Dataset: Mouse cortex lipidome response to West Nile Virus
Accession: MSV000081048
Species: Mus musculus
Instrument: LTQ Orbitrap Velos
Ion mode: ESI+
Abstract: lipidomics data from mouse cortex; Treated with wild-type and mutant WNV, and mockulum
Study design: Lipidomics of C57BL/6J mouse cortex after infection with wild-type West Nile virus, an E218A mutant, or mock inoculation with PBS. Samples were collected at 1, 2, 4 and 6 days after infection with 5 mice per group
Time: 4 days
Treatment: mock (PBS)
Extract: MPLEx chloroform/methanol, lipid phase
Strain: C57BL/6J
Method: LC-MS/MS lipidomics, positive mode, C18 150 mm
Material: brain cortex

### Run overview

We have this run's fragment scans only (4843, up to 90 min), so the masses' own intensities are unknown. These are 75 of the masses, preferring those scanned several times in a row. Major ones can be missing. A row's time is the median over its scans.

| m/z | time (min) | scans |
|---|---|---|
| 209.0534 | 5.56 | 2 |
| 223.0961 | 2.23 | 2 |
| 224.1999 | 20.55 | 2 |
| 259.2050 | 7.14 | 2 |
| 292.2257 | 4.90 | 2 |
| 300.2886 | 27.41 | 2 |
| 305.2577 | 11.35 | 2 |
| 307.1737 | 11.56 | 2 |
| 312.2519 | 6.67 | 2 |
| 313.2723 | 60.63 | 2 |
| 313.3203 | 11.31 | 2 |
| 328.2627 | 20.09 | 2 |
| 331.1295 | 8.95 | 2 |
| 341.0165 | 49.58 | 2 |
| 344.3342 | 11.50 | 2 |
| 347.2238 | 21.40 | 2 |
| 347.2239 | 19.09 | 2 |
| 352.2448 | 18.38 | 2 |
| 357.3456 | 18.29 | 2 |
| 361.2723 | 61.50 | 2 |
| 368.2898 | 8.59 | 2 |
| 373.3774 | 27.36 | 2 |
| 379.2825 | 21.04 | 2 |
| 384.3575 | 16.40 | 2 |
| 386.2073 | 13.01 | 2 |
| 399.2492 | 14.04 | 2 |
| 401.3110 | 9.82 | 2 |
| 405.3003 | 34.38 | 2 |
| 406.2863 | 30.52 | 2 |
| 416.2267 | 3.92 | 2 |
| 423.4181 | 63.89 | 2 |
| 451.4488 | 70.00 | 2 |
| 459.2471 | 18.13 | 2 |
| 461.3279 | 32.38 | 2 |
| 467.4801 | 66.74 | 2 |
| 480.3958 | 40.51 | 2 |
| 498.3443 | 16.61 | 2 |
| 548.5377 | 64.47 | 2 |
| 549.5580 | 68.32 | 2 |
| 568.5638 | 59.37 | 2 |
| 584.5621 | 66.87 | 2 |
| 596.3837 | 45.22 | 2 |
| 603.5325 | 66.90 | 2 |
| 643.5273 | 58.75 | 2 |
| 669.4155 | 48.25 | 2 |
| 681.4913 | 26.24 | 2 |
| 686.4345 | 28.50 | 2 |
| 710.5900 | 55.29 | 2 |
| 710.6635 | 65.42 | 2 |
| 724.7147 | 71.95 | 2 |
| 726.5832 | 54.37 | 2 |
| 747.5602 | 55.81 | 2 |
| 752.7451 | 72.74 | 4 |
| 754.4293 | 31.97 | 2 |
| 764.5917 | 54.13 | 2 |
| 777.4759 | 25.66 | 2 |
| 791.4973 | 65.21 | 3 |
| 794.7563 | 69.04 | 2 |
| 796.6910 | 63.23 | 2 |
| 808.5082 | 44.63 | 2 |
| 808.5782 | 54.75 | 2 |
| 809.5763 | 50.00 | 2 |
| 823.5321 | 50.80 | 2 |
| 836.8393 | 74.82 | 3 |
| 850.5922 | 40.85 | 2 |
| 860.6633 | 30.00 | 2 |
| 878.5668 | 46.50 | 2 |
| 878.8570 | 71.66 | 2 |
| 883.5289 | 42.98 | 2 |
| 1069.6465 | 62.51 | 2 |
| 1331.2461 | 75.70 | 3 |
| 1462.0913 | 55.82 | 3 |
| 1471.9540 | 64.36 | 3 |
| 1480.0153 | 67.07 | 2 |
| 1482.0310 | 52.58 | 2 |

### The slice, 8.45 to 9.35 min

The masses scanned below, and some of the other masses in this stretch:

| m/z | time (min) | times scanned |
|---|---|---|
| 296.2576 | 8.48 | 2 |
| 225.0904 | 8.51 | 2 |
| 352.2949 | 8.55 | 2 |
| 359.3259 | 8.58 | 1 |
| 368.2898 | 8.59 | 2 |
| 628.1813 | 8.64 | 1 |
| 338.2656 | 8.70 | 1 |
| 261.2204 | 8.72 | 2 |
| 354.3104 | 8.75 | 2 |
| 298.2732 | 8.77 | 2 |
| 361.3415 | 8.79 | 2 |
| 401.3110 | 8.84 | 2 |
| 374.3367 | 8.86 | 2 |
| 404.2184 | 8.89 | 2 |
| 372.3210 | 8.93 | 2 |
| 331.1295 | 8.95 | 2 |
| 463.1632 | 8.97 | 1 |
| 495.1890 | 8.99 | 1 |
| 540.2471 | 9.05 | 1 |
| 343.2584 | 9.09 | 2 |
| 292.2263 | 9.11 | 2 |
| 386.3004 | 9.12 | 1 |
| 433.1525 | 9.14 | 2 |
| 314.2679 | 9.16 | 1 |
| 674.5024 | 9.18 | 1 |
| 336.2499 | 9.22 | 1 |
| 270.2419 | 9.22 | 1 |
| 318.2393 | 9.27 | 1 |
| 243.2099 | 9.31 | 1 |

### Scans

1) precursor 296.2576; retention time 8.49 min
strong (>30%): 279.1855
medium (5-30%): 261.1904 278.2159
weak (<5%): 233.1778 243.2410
Best ion formula, uncertain: C18H34NO2+. This ion alone may not settle the call. Some main peaks are unassigned, so the spectrum may be mixed.

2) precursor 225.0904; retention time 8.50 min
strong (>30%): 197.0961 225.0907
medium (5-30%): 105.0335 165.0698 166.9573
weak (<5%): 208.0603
Losses from the precursor: CO to 197.0961, C2H4O2 to 165.0698. Tentatively methyl 2-hydroxy-2,2-diphenylacetate, COC(=O)C(O)(c1ccccc1)c1ccccc1 (C15H14O3, [M+H-H2O]+).
Ranked candidates for C15H14O3 [M+H-H2O]+:
methyl 2-hydroxy-2,2-diphenylacetate, COC(=O)C(O)(c1ccccc1)c1ccccc1, p=0.69
something else, p=0.31

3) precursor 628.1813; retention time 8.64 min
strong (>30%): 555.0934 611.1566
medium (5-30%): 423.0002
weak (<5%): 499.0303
Losses from the precursor: NH3 to 611.1566. Ranked ion formulas (unconfirmed): C22H34N3O18+, score 0.72; C34H30NO11+, score 0.16. Under C22H34N3O18+: peaks explained: 611.1566 C22H31N2O18+, 555.0934 C18H23N2O18+, 499.0303 C14H15N2O18+, 423.0002 C8H11N2O18+. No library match.

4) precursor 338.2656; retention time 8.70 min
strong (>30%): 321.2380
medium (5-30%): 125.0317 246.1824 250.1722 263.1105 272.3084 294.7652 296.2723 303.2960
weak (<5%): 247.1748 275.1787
Best ion formula, uncertain: C18H37NNaO3+. This ion alone may not settle the call.

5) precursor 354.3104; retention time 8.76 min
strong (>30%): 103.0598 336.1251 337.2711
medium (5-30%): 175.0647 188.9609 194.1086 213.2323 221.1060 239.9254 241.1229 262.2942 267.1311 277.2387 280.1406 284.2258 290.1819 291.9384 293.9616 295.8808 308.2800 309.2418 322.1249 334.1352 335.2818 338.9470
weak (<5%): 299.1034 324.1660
Likely siloxane background ion. A better scan would help confirm this.

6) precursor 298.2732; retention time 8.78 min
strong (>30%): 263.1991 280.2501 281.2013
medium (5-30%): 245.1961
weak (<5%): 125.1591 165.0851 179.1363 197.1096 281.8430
Best ion formula, uncertain: C18H36NO2+. A better scan would help confirm this. Some main peaks are unassigned, so the spectrum may be mixed.

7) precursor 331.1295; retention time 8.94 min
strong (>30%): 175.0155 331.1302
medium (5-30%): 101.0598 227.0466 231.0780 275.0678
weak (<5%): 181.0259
Losses from the precursor: C4H8 to 275.0678. Best ion formula, uncertain: C15H24O6P+.
Ranked candidates for C15H23O6P [M+H]+:
CCCCOP(=O)(OCC1(CO)COC1)Oc1ccccc1 (in silico), p=0.15
something else, p=0.85

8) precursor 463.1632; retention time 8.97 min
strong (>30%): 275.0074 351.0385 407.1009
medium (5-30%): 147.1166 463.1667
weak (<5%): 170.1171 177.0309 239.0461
Losses from the precursor: C4H8 to 407.1009. Fragments with one fitting formula: 147.1166 C11H15+. Ranked ion formulas (unconfirmed): C29H23N2O4+, score 0.63. The first would be C29H22N2O4 as [M+H]+. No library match.

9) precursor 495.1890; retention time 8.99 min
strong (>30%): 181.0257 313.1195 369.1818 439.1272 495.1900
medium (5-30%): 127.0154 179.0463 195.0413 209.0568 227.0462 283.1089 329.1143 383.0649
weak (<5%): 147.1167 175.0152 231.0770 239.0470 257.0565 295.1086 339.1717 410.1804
Losses from the precursor: C4H8 to 439.1272. Ranked ion formulas (unconfirmed): C21H37O9P2+, score 0.78. The first would be C21H36O9P2 as [M+H]+. Under C21H37O9P2+: fragments: 439.1272 C17H29O9P2+, 369.1818 C19H30O5P+, 313.1195 C15H22O5P+, 283.1089 C14H20O4P+, 195.0413 C6H12O5P+, 181.0257 C5H10O5P+. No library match.

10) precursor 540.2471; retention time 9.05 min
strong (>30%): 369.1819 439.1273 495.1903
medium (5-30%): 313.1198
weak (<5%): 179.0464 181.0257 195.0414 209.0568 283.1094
Losses from the precursor: C2H7N to 495.1903. Ranked ion formulas (unconfirmed): C28H40NNaO6P+, score 0.08. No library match.

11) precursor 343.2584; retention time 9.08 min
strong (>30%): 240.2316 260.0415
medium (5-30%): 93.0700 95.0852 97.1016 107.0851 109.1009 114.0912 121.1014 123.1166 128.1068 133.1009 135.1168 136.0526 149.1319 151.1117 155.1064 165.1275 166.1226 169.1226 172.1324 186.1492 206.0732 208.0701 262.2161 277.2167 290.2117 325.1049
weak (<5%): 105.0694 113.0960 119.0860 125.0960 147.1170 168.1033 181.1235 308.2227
Fragments with one fitting formula: 166.1226 C10H16NO+, 135.1168 C10H15+, 128.1068 C7H14NO+, 114.0912 C6H12NO+, 109.1009 C8H13+. No formula scored well. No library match.

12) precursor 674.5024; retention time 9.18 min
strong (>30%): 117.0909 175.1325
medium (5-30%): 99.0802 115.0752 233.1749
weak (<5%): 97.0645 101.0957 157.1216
[M+NH4]+ of C33H68O12, probably PPG (11), CC(O)COC(C)COC(C)COC(C)COC(C)COC(C)COC(C)COC(C)COC(C)COC(C)COC(C)CO.
Ranked candidates for C33H68O12 [M+NH4]+:
PPG (11), CC(O)COC(C)COC(C)COC(C)COC(C)COC(C)COC(C)COC(C)COC(C)COC(C)COC(C)CO, p=0.71
something else, p=0.29

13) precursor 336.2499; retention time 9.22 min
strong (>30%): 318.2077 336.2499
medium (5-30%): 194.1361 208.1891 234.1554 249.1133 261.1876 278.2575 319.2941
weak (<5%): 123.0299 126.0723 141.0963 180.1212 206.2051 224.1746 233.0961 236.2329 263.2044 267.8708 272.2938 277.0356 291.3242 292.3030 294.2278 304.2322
Composition C18H35NNaO3+; not identified further. This ion alone may not settle the call.

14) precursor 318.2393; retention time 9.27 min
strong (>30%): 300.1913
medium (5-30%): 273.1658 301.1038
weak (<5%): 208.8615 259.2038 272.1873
Composition C18H33NNaO2+; not identified further. This ion alone may not settle the call. Some main peaks are unassigned, so the spectrum may be mixed.

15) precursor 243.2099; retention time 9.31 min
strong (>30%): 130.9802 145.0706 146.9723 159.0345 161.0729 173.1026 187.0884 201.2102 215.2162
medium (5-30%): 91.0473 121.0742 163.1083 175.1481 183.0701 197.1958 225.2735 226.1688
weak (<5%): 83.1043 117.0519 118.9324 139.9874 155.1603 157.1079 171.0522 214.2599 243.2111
Losses from the precursor: C5H8 to 175.1481. Composition C18H27+; not identified further. A better scan would help confirm this. Some main peaks are unassigned, so the spectrum may be mixed.

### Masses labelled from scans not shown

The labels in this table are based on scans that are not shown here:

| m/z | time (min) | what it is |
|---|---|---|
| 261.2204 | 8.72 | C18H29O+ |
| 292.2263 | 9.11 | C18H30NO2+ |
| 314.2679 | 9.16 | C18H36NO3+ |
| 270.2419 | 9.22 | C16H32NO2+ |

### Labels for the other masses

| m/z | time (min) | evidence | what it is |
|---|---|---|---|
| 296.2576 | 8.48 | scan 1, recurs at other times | tentatively C18H34NO2+ (the spectrum may be mixed) (perhaps background, or a peak's tail) |
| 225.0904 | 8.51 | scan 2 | tentatively methyl 2-hydroxy-2,2-diphenylacetate, C15H14O3 [M+H-H2O]+ |
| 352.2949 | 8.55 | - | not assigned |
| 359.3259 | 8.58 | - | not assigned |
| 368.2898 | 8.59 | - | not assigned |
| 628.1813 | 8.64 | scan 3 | not assigned |
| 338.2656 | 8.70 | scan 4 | tentatively C18H37NNaO3+ |
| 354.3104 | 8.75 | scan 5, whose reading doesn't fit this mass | not assigned |
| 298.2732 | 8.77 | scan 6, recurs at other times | tentatively C18H36NO2+ (the spectrum may be mixed) (perhaps background, or a peak's tail) |
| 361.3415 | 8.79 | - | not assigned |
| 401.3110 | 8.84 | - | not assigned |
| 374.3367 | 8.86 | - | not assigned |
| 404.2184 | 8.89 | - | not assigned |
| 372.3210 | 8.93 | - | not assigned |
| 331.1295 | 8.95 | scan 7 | tentatively C15H24O6P+ |
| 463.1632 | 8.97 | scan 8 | not assigned |
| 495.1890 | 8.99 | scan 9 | not assigned |
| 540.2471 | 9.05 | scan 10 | not assigned |
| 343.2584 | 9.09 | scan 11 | not assigned |
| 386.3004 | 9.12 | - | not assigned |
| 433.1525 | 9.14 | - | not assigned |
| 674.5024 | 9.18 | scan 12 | likely PPG (11), C33H68O12 [M+NH4]+, usually a lab contaminant |
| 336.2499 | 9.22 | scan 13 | probably C18H35NNaO3+ |
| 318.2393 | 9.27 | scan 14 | probably C18H33NNaO2+ (the spectrum may be mixed) |
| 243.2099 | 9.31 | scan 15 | probably C18H27+ (the spectrum may be mixed) |